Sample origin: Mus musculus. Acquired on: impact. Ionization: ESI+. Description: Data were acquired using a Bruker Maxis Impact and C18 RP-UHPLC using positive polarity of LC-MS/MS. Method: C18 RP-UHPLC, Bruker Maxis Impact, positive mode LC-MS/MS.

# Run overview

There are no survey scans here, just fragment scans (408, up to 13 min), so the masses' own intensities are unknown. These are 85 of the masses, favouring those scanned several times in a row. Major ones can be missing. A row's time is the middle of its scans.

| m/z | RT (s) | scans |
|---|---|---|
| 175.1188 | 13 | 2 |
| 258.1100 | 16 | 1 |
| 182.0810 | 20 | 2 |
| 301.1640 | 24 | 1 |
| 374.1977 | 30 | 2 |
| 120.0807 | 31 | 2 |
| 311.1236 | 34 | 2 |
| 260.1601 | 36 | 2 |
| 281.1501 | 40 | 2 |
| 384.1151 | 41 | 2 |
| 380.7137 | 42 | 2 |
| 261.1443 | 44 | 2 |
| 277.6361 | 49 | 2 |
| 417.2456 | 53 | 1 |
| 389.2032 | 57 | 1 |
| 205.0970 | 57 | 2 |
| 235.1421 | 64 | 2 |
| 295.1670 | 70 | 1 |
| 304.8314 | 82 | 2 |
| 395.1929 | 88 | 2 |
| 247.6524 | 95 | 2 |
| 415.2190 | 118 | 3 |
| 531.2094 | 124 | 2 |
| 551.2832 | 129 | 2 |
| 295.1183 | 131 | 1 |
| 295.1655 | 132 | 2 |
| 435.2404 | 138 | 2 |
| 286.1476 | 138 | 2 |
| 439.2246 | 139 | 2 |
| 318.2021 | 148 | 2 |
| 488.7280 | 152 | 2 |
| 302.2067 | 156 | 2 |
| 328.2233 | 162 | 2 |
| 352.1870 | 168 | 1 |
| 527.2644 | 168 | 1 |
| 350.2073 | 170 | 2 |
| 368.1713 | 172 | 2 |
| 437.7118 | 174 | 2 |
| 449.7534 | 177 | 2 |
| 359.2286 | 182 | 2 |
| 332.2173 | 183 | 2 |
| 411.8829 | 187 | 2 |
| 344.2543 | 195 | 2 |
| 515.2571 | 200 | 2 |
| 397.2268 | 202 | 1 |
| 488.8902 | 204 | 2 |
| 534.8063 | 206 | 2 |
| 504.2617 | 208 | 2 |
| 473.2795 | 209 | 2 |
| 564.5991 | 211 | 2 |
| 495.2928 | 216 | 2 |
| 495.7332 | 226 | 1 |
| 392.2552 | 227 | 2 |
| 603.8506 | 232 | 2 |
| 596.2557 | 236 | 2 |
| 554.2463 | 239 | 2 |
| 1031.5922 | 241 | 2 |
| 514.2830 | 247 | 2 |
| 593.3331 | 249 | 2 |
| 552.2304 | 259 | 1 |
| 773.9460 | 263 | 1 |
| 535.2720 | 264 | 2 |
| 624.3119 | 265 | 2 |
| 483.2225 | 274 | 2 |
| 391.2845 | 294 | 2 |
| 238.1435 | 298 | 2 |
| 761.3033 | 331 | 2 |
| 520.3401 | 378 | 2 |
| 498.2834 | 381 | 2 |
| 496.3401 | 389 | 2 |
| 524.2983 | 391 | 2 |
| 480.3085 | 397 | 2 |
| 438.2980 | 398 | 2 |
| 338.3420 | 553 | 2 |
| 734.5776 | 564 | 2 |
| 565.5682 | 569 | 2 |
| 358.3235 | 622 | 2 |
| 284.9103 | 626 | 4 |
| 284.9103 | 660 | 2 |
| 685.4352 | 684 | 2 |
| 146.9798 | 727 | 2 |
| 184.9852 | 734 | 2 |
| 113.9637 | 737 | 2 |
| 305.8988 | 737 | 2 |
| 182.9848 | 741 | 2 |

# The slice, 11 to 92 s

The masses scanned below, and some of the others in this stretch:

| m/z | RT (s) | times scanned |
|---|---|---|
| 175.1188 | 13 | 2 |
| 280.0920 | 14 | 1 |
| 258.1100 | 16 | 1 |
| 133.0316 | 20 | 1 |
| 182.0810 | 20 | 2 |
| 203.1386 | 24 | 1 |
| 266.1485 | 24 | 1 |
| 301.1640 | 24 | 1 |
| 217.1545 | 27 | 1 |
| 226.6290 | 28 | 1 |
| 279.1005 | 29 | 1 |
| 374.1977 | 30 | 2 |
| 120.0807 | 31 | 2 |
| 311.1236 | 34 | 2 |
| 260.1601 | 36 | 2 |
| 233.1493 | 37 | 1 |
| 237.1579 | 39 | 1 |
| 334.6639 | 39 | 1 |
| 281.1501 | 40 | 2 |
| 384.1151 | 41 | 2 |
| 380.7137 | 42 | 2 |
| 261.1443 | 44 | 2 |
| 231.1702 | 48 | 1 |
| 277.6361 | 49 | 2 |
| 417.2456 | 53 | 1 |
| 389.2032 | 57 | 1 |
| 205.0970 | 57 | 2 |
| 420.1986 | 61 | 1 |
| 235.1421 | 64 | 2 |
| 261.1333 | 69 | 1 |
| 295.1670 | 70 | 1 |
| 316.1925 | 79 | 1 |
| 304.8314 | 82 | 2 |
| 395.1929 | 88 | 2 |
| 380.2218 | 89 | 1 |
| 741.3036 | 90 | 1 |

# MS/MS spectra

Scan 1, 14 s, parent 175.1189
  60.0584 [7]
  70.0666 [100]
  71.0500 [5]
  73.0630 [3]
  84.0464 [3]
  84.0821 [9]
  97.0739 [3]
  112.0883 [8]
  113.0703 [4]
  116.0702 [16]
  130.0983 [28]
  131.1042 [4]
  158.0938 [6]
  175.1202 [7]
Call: Ion formula probably C6H15N4O2+. The call may need more than this one scan.

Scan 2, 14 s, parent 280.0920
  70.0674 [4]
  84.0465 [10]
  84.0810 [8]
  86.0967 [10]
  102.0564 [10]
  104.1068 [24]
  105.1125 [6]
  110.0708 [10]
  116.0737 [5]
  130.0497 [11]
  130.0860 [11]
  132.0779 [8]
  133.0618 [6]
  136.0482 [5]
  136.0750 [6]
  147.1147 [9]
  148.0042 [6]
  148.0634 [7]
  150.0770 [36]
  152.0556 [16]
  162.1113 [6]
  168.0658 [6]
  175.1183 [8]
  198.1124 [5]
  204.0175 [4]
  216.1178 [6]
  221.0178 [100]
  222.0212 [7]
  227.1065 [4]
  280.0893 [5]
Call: Likely Glycero-3-phosphocholine, C[N+](C)(C)CCOP(=O)([O-])OCC(O)CO (C8H20NO6P, [M+Na]+). Estimated probability 0.84. Class: Glycerophospholipids.
Ranked candidates for C8H20NO6P [M+Na]+: Glycero-3-phosphocholine, C[N+](C)(C)CCOP(=O)([O-])OCC(O)CO: 0.84 | beta-glycerylphosphocholine, C[N+](C)(C)CCOP(=O)([O-])OC(CO)CO: 0.05 | something else: 0.11
Peaks: 280.0893 = precursor | 221.0178 = C5H11NaO6P+ (piece *CCOP(=O)([O-])OCC(O)CO) | 168.0658 = C8H10NO3+ | 136.0750 = C8H10NO+ | 130.0860 = C6H12NO2+ | 130.0497 = C5H8NO3+ | 104.1068 = C5H14NO+ choline | 86.0967 = C5H12N+ | 84.0810 = C5H10N+

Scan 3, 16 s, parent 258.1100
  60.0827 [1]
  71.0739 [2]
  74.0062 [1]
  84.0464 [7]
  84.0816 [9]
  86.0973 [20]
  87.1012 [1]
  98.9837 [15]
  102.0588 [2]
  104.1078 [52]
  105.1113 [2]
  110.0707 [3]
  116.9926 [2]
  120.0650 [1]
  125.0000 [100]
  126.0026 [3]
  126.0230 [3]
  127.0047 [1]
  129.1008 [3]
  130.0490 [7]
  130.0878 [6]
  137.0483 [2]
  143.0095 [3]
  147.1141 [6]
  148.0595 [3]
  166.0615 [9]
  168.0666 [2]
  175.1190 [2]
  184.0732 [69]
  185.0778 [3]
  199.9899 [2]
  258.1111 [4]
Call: Comes out with scan 2, and together they fit one molecule, C8H20NO6P, as [M+Na]+ there and [M+H]+ here. Level 2: Glycero-3-phosphocholine | C8H20NO6P | [M+H]+ | C[N+](C)(C)CCOP(=O)([O-])OCC(O)CO Regioisomers cannot be ruled out by MS2. Compound class: Lipids and lipid-like molecules / Glycerophospholipids.
Peaks: 258.1111 = precursor | 184.0732 = C5H15NO4P+ phosphocholine head group | 125.0000 = C2H6O4P+ | 104.1078 = C5H14NO+ choline | 98.9837 = H4O4P+ | 86.0973 = C5H12N+

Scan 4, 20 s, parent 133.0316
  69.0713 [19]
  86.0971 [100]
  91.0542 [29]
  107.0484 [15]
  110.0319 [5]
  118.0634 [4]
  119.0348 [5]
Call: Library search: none. Formula: undetermined.

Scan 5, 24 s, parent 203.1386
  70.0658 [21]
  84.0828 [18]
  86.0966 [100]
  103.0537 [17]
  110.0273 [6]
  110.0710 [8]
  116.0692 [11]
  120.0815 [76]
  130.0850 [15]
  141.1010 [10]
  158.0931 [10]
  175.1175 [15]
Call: Likely formula C9H18N2O3 ([M+H]+, ion C9H19N2O3+). Estimated probability 0.84. Class: Carboxylic acids and derivatives.
Peaks: 103.0537 = C8H7+ | 86.0966 = C5H12N+ | 70.0658 = C4H8N+

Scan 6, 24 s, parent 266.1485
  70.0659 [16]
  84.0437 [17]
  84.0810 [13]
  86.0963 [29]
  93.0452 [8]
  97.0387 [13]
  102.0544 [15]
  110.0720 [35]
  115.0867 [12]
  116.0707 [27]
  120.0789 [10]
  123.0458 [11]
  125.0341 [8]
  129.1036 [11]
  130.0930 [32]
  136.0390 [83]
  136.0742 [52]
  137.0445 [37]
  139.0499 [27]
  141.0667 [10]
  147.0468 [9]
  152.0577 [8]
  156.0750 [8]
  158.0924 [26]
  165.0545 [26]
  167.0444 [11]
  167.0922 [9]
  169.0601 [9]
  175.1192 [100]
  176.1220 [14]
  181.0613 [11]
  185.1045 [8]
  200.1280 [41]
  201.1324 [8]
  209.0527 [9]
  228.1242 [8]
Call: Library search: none. Formula: undetermined. By mass alone: 169.0601 C7H9N2O3+, 158.0924 C6H12N3O2+, 139.0499 C6H7N2O2+, 125.0341 C5H5N2O2+, 116.0707 C5H10NO2+, 115.0867 C5H11N2O+, 102.0544 C4H8NO2+, 93.0452 C5H5N2+, 86.0963 C5H12N+, 84.0810 C5H10N+, 84.0437 C4H6NO+.

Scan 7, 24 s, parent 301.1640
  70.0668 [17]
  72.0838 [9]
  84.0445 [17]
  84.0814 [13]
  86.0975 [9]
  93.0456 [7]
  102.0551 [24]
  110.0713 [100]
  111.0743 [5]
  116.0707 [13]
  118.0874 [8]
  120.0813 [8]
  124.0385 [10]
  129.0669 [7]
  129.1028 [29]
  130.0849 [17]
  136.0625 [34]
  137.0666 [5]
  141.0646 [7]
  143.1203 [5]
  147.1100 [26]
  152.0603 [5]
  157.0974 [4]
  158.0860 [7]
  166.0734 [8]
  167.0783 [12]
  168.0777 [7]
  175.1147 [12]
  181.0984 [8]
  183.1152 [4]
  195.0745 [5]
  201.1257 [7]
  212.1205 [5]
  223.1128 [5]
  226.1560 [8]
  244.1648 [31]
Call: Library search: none. Formula: undetermined. By mass alone: 116.0707 C5H10NO2+, 110.0713 C5H8N3+, 102.0551 C4H8NO2+, 84.0814 C5H10N+, 84.0445 C4H6NO+.

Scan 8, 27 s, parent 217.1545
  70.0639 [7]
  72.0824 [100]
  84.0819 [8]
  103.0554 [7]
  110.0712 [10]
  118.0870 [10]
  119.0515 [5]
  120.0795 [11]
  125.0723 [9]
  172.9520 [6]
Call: Ion formula C10H21N2O3+; adduct and structure open. This scan alone may not settle the call. Some main peaks are unassigned, so the spectrum may be mixed.

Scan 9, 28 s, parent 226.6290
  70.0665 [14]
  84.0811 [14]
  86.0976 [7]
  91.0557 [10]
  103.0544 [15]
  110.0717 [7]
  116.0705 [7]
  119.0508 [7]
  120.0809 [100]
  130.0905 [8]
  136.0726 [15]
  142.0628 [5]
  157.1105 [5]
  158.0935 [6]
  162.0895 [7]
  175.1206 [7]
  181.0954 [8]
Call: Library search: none. Formula: undetermined.

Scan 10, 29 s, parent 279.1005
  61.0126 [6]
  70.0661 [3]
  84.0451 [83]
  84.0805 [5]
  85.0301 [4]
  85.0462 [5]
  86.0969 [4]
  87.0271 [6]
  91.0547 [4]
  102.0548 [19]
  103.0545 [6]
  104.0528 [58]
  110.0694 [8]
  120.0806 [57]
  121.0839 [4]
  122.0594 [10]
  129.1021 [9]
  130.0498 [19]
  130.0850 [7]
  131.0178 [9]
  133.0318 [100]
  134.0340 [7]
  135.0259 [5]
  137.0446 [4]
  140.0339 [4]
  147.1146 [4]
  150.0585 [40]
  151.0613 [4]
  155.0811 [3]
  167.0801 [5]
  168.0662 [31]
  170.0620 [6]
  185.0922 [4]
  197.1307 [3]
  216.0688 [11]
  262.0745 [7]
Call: Likely gamma-Glutamylmethionine, CSCCC(NC(=O)CCC(N)C(=O)O)C(=O)O (C10H18N2O5S, [M+H]+). Estimated probability 0.78. Class: Carboxylic acids and derivatives.
Ranked candidates for C10H18N2O5S [M+H]+: gamma-Glutamylmethionine, CSCCC(NC(=O)CCC(N)C(=O)O)C(=O)O: 0.78 | something else: 0.22
Peaks: 262.0745 = C10H16NO5S+ | 216.0688 = C9H14NO3S+ | 185.0922 = C8H13N2O3+ | 168.0662 = C8H10NO3+ | 150.0585 = C5H12NO2S+ (piece *NC(CCSC)C(=O)O) | 135.0259 = C8H7S+ | 133.0318 = C5H9O2S+ (piece *C(CCSC)C(=O)O) | 130.0498 = C5H8NO3+ (piece *C(=O)CCC(N)C(=O)O) | 122.0594 = C7H8NO+ | 104.0528 = C4H10NS+ | 103.0545 = C8H7+ | 102.0548 = C4H8NO2+ (piece *CCC(N)C(=O)O) | 87.0271 = C4H7S+ | 86.0969 = C5H12N+ | 84.0805 = C5H10N+ | 84.0451 = C4H6NO+

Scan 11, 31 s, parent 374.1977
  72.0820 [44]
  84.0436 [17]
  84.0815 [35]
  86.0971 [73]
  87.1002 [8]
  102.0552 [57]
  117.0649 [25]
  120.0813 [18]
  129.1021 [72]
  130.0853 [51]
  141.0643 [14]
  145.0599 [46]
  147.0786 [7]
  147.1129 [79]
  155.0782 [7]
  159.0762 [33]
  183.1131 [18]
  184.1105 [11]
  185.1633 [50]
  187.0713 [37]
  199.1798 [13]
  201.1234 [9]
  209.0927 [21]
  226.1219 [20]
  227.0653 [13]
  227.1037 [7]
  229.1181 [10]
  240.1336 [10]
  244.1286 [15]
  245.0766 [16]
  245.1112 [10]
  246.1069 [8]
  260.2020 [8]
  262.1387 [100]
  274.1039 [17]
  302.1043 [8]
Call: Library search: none. Formula: undetermined. By mass alone: 159.0762 C6H11N2O3+, 147.1129 C6H15N2O2+, 102.0552 C4H8NO2+, 86.0971 C5H12N+, 84.0815 C5H10N+.

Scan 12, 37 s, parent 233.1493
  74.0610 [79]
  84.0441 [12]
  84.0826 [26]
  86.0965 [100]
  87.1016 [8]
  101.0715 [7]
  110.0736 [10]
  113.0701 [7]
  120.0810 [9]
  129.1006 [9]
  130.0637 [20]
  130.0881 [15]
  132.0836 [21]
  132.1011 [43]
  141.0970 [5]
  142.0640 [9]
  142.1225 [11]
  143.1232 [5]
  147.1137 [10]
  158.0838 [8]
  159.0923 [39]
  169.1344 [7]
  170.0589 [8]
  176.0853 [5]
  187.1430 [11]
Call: Likely formula C10H20N2O4 ([M+H]+, ion C10H21N2O4+). Estimated probability 0.93. Class: Carboxylic acids and derivatives. This scan alone may not settle the call.
Ranked candidates for C10H20N2O4 [M+H]+: Thr-Ile, CCC(C)C(NC(=O)C(N)C(C)O)C(=O)O: 0.17 | Threonylleucine, CC(C)CC(NC(=O)C(N)C(C)O)C(=O)O: 0.05 | something else: 0.78
Peaks: 169.1344 = C9H17N2O+ | 147.1137 = C6H15N2O2+ | 142.1225 = C8H16NO+ | 132.1011 = C6H14NO2+ | 113.0701 = C5H9N2O+ | 101.0715 = C4H9N2O+ | 86.0965 = C5H12N+ | 84.0441 = C4H6NO+ | 74.0610 = C3H8NO+

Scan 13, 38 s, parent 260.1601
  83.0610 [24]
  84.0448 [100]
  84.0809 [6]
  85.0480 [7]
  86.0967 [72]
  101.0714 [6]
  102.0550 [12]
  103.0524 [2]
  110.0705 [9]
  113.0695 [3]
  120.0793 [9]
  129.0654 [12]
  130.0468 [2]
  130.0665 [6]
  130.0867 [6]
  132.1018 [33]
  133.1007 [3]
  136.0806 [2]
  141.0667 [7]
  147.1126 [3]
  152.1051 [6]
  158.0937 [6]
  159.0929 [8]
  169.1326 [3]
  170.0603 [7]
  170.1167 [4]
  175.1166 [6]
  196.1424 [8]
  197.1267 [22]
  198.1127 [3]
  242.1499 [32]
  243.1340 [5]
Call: Tentatively Gln-Leu, CC(C)CC(NC(=O)C(N)CCC(N)=O)C(=O)O or a related isomer (C11H21N3O4, [M+H]+). Estimated probability 0.54. Class: Carboxylic acids and derivatives.
Peaks: 243.1340 = C11H19N2O4+ | 242.1499 = C11H20N3O3+ | 141.0667 = C6H9N2O2+ | 132.1018 = C6H14NO2+ | 130.0867 = C6H12NO2+ | 129.0654 = C5H9N2O2+ | 110.0705 = C5H8N3+ | 102.0550 = C4H8NO2+ | 101.0714 = C4H9N2O+ | 86.0967 = C5H12N+ | 84.0809 = C5H10N+ | 84.0448 = C4H6NO+ | 83.0610 = C4H7N2+

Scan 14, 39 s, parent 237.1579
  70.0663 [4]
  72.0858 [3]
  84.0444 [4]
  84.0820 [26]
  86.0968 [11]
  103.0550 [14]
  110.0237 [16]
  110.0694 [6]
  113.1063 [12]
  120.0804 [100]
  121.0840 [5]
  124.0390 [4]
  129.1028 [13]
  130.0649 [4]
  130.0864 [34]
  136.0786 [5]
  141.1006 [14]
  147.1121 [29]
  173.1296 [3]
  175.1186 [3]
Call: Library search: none. Formula: undetermined. By mass alone: 147.1121 C6H15N2O2+, 130.0864 C6H12NO2+, 110.0237 C5H4NO2+, 86.0968 C5H12N+.

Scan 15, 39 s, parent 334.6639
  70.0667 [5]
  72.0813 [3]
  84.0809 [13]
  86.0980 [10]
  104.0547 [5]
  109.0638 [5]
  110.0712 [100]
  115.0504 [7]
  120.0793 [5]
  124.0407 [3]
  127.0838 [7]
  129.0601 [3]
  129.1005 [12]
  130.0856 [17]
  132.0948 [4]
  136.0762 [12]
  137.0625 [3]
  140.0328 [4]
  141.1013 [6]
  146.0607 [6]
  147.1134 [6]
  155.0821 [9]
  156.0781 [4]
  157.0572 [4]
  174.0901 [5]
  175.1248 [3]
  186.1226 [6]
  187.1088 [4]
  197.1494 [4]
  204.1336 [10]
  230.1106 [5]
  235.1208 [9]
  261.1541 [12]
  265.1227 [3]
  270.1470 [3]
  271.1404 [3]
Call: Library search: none. Formula: undetermined. By mass alone: 115.0504 C4H7N2O2+, 110.0712 C5H8N3+, 84.0809 C5H10N+.

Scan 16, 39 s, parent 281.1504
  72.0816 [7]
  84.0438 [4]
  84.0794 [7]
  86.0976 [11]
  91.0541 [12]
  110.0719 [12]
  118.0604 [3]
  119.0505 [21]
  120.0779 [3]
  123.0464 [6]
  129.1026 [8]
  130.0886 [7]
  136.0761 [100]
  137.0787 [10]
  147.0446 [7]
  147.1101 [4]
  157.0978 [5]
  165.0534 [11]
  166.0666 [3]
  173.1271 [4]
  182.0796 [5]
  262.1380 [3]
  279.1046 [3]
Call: Likely formula C14H20N2O4 ([M+H]+, ion C14H21N2O4+). Estimated probability 0.91. Class: Carboxylic acids and derivatives. This scan alone may not settle the call.
Peaks: 157.0978 = C7H13N2O2+ | 147.0446 = C9H7O2+ | 136.0761 = C8H10NO+ | 91.0541 = C7H7+ | 72.0816 = C4H10N+

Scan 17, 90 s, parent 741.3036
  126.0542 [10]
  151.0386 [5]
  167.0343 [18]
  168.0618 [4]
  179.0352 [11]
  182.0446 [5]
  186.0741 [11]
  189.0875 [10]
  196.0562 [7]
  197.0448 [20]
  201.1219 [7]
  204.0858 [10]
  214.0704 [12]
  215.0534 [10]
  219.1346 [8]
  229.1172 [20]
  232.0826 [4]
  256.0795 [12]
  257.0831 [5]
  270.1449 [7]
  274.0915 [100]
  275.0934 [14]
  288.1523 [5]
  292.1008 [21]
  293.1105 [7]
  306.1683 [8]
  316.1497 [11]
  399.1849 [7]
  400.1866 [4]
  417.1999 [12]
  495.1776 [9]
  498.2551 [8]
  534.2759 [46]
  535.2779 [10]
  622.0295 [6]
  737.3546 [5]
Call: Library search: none. Formula candidates: C29H49N4O18+ 0.13. Neutral losses: C12H20O10 to 417.1999.

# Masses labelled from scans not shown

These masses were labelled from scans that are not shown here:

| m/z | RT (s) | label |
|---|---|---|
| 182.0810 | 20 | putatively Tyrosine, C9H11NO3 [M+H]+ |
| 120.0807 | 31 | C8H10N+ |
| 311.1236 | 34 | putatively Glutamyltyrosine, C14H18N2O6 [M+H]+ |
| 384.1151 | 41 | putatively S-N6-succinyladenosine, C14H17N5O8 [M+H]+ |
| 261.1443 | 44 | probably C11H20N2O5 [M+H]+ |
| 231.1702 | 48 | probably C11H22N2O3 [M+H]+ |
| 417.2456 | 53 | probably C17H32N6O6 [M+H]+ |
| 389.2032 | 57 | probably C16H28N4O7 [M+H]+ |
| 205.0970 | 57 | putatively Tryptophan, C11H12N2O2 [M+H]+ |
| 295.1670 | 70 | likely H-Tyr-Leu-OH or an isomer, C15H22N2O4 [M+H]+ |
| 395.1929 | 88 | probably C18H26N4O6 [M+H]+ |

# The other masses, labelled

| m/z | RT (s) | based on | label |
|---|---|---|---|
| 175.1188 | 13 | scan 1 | tentatively C6H15N4O2+ |
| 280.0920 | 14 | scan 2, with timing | probably [M+Na]+ of the molecule that gives 258.1100 (putatively Glycero-3-phosphocholine) |
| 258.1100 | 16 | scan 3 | putatively Glycero-3-phosphocholine, C8H20NO6P [M+H]+ |
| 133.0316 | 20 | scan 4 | unlabelled |
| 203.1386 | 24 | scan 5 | probably C9H18N2O3 [M+H]+ |
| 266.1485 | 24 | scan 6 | unlabelled |
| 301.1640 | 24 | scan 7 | unlabelled |
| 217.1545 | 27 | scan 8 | probably C10H21N2O3+ (the spectrum may be mixed) |
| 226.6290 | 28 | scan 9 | unlabelled |
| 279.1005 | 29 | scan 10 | likely gamma-Glutamylmethionine, C10H18N2O5S [M+H]+ |
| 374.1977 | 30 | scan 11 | unlabelled |
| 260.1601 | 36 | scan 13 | tentatively Gln-Leu or an isomer, C11H21N3O4 [M+H]+ |
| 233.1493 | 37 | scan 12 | probably C10H20N2O4 [M+H]+ |
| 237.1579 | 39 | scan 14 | unlabelled |
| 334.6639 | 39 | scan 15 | unlabelled |
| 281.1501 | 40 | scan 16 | probably C14H20N2O4 [M+H]+ |
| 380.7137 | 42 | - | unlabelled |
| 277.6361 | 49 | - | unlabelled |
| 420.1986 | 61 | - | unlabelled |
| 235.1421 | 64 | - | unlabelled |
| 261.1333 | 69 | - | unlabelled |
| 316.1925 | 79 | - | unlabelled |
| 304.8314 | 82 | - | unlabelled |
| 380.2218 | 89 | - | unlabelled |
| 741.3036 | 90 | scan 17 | unlabelled |

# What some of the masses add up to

- At 16 s, 2 masses probably come from one molecule, putatively Glycero-3-phosphocholine (C8H20NO6P): 258.1100 [M+H]+ and 280.0920 [M+Na]+.